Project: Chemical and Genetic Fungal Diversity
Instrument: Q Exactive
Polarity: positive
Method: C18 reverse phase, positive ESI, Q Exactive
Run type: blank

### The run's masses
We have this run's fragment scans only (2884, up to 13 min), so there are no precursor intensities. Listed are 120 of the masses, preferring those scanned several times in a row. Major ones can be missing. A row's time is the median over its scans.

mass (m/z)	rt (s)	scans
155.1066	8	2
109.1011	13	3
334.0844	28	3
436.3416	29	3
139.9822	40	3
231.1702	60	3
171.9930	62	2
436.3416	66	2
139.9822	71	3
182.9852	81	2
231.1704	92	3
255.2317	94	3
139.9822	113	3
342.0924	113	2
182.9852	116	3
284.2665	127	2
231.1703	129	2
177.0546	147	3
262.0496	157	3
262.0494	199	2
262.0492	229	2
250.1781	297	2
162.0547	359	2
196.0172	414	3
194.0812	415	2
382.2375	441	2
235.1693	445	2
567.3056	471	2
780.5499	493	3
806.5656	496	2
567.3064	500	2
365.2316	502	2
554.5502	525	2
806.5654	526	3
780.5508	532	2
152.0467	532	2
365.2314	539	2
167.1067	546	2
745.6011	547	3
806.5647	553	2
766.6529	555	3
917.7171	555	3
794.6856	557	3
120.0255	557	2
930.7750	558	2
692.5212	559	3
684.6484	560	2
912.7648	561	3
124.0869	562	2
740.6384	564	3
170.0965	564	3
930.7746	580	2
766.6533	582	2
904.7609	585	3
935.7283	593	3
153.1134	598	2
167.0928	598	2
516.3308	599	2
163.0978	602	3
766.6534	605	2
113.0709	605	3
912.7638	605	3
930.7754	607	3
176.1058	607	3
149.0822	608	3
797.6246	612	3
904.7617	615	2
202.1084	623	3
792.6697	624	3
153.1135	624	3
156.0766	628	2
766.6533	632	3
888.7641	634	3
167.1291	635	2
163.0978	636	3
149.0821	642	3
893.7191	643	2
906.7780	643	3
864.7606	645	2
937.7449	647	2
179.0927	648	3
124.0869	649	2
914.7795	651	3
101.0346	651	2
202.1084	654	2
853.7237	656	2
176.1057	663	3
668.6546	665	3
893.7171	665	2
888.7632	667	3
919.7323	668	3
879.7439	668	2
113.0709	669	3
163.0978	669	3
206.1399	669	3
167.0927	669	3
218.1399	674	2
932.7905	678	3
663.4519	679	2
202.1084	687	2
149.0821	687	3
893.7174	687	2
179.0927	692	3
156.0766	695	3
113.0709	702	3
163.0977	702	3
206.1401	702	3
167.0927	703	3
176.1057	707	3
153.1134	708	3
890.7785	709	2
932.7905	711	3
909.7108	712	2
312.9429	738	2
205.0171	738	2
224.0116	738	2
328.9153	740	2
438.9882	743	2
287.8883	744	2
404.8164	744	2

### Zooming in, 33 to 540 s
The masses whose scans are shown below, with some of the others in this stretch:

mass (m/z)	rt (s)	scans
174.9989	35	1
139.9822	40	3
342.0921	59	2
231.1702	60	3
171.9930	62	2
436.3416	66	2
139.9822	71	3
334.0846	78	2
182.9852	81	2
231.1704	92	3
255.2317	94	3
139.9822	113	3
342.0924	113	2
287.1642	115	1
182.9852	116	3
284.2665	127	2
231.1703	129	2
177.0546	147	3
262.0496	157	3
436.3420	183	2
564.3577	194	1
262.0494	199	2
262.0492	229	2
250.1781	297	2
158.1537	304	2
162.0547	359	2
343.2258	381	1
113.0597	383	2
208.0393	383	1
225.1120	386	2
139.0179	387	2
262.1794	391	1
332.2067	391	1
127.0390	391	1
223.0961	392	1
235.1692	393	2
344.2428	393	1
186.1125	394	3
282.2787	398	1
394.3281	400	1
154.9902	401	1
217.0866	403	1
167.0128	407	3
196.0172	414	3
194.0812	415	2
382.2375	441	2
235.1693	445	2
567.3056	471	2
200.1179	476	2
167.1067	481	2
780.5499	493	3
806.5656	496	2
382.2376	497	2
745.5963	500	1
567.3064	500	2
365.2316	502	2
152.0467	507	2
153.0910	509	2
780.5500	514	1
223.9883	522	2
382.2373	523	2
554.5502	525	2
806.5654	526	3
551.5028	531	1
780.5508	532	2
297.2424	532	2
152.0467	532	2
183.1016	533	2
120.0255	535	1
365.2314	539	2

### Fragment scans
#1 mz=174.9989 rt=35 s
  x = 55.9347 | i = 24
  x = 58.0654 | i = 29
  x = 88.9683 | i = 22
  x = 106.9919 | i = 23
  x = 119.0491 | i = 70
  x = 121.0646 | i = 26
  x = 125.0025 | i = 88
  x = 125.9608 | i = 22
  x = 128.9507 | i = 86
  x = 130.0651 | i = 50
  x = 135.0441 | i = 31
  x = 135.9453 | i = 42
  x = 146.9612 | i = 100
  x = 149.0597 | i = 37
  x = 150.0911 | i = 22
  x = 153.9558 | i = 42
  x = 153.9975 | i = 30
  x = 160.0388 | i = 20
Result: No annotation.

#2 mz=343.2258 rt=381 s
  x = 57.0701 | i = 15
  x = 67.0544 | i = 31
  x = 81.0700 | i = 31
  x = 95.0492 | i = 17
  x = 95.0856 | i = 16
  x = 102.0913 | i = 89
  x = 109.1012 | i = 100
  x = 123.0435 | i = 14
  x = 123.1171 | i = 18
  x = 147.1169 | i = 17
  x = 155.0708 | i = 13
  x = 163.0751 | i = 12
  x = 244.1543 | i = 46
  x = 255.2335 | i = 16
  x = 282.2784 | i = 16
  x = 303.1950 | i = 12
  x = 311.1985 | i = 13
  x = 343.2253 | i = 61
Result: Ion formula probably C22H31O3+.

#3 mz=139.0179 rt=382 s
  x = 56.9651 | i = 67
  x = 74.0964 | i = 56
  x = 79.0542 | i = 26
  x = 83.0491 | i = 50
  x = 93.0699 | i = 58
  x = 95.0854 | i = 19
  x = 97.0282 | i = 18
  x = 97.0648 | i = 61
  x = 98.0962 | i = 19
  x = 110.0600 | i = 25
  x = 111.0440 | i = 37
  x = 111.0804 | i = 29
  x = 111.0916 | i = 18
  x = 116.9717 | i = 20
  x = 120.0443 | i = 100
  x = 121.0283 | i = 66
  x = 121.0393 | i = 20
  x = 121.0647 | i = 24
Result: Likely calcium adduct ion: CaC4H7N2O+. This scan alone may not settle the call.

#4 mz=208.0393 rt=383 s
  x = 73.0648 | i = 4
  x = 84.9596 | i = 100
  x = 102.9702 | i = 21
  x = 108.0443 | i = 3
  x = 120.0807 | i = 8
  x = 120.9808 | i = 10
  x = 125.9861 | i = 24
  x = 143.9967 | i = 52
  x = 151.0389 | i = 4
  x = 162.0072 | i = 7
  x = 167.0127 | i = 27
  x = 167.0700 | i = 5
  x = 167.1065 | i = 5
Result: Likely calcium adduct ion: CaC7H10N3O2+. This scan alone may not settle the call.

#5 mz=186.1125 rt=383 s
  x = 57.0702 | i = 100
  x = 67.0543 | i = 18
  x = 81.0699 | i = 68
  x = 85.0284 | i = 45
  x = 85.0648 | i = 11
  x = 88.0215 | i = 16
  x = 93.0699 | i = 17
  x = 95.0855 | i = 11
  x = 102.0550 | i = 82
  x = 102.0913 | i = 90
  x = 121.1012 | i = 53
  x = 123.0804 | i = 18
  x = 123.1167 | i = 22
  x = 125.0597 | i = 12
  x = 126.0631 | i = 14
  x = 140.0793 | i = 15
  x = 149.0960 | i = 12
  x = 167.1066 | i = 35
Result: Likely formula C9H15NO3 ([M+H]+, ion C9H16NO3+).
Chance of each structure for C9H15NO3 [M+H]+: CC(=O)CC(=O)NC(=O)CC(C)C (in silico) 0.07 | 2-methyl-N-(3-oxobutanoyl)butanamide, CCC(C)C(=O)NC(=O)CC(C)=O 0.06 | N-(3-oxobutanoyl)pentanamide, CCCCC(=O)NC(=O)CC(C)=O 0.04 | something else 0.83

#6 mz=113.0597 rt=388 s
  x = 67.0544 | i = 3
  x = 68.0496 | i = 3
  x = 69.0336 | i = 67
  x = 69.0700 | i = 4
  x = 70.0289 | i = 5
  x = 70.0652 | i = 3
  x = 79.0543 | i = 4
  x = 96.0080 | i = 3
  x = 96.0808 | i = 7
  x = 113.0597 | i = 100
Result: [M+H-H2O]+ of C6H10O3; best candidate, uncertain: (Hydroxyethyl)methacrylate, C=C(C)C(=O)OCCO.
Chance of each structure for C6H10O3 [M+H-H2O]+: (Hydroxyethyl)methacrylate, C=C(C)C(=O)OCCO 0.67 | something else 0.33

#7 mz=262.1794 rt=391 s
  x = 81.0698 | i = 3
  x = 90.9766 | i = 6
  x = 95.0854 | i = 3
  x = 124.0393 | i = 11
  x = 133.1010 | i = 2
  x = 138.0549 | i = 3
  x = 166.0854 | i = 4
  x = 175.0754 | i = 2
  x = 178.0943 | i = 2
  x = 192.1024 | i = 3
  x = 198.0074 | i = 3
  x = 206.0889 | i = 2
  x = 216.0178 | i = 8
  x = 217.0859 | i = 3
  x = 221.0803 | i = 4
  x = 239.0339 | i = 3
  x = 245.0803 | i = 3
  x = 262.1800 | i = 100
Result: Likely formula C16H23NO2 ([M+H]+, ion C16H24NO2+). This scan alone may not settle the call.

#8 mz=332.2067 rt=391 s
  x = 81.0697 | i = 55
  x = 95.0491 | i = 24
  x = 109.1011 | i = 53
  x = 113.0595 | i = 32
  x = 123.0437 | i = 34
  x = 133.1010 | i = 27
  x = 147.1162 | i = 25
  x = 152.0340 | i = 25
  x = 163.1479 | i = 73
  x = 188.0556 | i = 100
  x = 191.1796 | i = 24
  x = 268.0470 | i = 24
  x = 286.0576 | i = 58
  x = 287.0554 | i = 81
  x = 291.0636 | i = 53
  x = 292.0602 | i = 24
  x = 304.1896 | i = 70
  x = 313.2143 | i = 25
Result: Ion formula probably C16H30NO6+. This spectrum alone may not be enough to confirm it.

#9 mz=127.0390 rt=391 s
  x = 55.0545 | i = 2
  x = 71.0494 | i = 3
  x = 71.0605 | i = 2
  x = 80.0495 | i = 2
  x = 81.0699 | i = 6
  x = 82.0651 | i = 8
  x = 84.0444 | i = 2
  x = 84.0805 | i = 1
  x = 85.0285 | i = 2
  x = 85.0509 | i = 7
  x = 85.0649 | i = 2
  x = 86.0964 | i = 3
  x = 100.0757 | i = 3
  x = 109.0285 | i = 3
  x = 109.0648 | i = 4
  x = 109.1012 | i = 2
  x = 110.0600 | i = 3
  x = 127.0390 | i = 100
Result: Precursor loses H2O to 109.0285, C2H2O to 85.0285. Fragments with one fitting formula: 109.0285 C6H5O2+, 85.0285 C4H5O2+, 71.0494 C4H7O+, 55.0545 C4H7+.

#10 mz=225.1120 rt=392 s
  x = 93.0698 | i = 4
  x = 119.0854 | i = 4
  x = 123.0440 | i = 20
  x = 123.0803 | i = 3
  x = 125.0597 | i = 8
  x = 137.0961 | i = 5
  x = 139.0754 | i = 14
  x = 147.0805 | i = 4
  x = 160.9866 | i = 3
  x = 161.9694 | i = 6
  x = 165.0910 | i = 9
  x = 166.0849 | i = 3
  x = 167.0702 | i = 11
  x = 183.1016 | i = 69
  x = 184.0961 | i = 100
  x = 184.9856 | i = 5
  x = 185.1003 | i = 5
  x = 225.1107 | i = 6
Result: Fragments: 183.1016 C10H15O3+, 139.0754 C8H11O2+, 123.0440 C7H7O2+. Likely formula C12H16O4 ([M+H]+, ion C12H17O4+).

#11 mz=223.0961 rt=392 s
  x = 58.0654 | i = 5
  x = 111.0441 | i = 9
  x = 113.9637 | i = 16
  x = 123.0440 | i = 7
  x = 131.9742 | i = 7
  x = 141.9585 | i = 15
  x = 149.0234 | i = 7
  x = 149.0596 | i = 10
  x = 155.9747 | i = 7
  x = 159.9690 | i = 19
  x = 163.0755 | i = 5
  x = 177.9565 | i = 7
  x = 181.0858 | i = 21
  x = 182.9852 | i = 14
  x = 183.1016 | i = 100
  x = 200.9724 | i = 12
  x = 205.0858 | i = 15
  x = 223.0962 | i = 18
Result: Likely formula C12H14O4 ([M+H]+, ion C12H15O4+).

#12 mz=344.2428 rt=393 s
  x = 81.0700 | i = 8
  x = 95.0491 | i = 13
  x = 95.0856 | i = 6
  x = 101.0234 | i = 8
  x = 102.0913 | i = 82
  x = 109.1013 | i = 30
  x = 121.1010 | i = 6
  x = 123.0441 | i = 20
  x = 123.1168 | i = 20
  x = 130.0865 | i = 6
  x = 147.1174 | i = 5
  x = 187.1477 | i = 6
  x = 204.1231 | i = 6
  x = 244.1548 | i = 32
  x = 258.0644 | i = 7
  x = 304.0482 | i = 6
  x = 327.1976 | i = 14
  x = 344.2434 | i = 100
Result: Ion formula probably C18H34NO5+.

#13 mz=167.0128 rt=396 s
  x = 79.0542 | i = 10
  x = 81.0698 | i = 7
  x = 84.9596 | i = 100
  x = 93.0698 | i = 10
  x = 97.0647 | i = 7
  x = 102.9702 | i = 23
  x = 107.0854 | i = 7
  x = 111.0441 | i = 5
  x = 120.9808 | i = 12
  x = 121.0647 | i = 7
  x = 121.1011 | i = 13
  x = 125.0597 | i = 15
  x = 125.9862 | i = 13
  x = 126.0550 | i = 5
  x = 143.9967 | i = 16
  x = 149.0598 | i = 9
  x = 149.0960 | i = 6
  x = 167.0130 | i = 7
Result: Reads as inorganic or metal-containing ion. This scan alone may not settle the call.

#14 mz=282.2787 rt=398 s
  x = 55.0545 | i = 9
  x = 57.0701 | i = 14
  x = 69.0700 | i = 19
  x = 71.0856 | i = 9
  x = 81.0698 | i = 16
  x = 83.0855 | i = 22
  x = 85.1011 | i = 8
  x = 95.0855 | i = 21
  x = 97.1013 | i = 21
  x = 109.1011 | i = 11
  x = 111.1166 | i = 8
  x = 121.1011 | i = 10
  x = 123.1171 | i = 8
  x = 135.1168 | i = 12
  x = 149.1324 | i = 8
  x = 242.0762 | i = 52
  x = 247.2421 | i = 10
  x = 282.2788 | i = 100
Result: Ion formula C18H36NO+; adduct and structure open. Class: Fatty Acyls.

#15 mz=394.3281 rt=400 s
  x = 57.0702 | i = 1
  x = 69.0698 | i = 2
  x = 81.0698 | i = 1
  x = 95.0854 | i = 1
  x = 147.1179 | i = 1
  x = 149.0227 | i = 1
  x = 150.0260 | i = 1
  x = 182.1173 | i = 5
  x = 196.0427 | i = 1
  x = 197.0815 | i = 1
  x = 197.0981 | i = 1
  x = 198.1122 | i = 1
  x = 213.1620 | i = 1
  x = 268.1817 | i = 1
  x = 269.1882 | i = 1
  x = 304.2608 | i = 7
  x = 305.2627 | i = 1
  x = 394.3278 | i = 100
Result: Ion formula probably C22H45NNaO3+. This ion alone may not settle the call.

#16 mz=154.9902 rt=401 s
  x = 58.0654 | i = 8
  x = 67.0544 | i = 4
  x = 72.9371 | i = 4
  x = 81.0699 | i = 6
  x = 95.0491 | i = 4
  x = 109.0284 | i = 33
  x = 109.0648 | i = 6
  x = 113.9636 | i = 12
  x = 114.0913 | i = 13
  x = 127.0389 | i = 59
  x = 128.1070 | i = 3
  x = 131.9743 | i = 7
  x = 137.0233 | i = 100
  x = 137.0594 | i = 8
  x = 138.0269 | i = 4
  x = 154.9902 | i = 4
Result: Likely iron adduct ion: FeC4H7N2O+. This scan alone may not settle the call.

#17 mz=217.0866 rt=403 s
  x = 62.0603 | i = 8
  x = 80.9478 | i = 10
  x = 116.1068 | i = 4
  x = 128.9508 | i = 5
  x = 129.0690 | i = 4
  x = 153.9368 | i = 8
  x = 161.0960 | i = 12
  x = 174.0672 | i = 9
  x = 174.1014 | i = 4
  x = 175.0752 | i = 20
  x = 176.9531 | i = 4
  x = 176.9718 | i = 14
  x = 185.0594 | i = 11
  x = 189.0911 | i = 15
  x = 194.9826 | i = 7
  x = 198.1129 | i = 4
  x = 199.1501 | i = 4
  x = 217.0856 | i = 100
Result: Ion formula probably C13H13O3+. This spectrum alone may not be enough to confirm it.

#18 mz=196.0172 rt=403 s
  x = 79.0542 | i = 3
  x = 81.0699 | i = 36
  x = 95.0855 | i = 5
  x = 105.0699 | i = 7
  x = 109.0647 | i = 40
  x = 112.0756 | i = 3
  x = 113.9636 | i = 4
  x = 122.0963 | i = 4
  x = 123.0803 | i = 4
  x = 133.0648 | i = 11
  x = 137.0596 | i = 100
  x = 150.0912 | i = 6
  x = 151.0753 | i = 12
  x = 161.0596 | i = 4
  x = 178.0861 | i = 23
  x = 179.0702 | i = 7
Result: Unassigned.

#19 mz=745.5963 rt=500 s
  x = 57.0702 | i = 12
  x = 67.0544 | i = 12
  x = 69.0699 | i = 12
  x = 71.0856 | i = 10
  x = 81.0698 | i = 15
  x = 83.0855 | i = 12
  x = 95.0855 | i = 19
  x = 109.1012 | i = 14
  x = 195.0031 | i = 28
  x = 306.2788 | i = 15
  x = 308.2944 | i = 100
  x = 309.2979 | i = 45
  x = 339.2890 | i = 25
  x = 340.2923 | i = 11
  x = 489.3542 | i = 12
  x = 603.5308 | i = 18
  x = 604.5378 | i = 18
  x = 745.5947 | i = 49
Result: Fragments with one fitting formula: 109.1012 C8H13+, 95.0855 C7H11+, 81.0698 C6H9+, 69.0699 C5H9+, 67.0544 C5H7+.

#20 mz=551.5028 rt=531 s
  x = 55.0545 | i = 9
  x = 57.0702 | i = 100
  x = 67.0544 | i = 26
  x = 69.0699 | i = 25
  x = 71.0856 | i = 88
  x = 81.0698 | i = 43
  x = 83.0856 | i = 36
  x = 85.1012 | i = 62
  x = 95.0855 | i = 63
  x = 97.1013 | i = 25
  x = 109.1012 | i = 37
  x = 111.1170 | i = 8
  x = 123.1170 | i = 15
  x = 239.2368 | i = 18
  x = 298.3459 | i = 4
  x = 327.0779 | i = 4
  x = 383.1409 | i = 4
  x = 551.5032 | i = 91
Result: Ion formula probably C35H67O4+.

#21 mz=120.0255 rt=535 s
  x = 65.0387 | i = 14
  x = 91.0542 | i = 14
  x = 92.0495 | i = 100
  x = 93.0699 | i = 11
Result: No confident match or formula.

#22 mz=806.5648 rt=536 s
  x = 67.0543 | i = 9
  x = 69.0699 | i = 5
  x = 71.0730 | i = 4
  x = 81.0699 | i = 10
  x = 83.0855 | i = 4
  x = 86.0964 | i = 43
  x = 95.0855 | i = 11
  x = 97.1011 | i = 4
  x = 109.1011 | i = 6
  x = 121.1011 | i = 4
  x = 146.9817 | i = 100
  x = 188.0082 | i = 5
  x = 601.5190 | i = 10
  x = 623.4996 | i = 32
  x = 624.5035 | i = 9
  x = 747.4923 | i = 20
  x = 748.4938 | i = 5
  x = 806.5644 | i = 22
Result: Likely formula C44H82NO8P ([M+Na]+, ion C44H82NNaO8P+). Class: Glycerophospholipids.

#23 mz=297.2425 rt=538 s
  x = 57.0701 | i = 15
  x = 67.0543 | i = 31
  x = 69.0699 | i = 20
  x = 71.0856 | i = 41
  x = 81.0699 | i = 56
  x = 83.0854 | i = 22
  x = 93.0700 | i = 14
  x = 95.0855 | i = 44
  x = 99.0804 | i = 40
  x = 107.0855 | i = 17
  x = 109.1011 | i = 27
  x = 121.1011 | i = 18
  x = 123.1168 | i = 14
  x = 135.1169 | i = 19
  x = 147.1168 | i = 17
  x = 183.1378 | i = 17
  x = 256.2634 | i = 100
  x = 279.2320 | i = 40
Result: Ion formula C18H33O3+; adduct and structure open.

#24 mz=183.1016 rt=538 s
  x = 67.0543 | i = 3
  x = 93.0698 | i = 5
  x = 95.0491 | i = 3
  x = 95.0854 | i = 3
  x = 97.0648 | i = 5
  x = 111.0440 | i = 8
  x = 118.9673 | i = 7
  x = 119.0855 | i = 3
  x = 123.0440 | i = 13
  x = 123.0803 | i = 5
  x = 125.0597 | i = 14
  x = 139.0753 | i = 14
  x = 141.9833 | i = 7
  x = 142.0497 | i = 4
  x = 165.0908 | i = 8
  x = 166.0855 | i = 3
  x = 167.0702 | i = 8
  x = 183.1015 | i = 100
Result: Likely formula C10H14O3 ([M+H]+, ion C10H15O3+).

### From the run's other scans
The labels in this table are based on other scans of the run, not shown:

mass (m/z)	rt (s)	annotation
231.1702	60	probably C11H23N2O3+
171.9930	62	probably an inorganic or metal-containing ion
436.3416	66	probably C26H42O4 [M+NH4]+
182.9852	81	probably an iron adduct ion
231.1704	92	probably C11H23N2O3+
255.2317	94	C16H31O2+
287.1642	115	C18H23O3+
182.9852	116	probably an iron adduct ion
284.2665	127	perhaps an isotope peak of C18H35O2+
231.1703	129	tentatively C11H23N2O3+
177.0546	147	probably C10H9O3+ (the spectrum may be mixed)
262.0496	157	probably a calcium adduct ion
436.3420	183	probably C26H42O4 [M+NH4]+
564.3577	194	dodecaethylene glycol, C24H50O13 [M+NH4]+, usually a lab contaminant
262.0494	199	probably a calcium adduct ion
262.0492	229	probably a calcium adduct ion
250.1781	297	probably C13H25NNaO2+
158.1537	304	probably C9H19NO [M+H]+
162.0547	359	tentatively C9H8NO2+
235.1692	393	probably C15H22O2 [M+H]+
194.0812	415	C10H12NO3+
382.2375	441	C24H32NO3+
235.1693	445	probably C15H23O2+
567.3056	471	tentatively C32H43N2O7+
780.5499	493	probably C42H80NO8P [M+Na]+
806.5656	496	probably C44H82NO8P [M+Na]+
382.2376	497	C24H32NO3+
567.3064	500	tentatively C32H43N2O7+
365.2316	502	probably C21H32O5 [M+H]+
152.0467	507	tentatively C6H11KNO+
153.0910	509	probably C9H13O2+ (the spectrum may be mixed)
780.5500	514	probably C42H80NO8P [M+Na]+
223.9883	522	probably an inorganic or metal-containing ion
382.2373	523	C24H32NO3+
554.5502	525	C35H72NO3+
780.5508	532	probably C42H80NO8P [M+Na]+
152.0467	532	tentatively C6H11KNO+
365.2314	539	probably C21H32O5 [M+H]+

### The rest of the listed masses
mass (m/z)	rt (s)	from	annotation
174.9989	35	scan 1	unknown
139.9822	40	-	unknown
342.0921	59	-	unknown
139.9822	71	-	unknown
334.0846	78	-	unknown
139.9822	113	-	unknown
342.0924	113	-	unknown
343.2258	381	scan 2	tentatively C22H31O3+
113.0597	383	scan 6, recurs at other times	tentatively (Hydroxyethyl)methacrylate, C6H10O3 [M+H-H2O]+, usually a lab contaminant (perhaps background, or a peak's tail)
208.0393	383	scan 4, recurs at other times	probably a calcium adduct ion (perhaps background, or a peak's tail)
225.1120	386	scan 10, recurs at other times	probably C12H16O4 [M+H]+ (perhaps background, or a peak's tail)
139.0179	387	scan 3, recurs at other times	probably a calcium adduct ion (perhaps background, or a peak's tail)
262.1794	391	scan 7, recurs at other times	probably C16H23NO2 [M+H]+ (perhaps background, or a peak's tail)
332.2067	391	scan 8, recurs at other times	tentatively C16H30NO6+ (perhaps background, or a peak's tail)
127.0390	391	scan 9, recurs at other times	unknown (perhaps background, or a peak's tail)
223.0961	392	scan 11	probably C12H14O4 [M+H]+
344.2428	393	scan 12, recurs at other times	tentatively C18H34NO5+ (perhaps background, or a peak's tail)
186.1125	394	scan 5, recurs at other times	probably C9H15NO3 [M+H]+ (perhaps background, or a peak's tail)
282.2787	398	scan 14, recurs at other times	C18H36NO+ (perhaps background, or a peak's tail)
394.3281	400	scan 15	tentatively C22H45NNaO3+
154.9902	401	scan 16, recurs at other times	probably an iron adduct ion (perhaps background, or a peak's tail)
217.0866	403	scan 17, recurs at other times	tentatively C13H13O3+ (perhaps background, or a peak's tail)
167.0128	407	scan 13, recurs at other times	probably an inorganic or metal-containing ion (perhaps background, or a peak's tail)
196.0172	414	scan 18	unknown
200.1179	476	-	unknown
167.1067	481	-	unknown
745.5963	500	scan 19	unknown
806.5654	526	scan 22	probably C44H82NO8P [M+Na]+
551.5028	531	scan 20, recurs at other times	tentatively C35H67O4+ (perhaps background, or a peak's tail)
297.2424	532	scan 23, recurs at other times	C18H33O3+ (perhaps background, or a peak's tail)
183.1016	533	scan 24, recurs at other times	probably C10H14O3 [M+H]+ (perhaps background, or a peak's tail)
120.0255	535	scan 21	unknown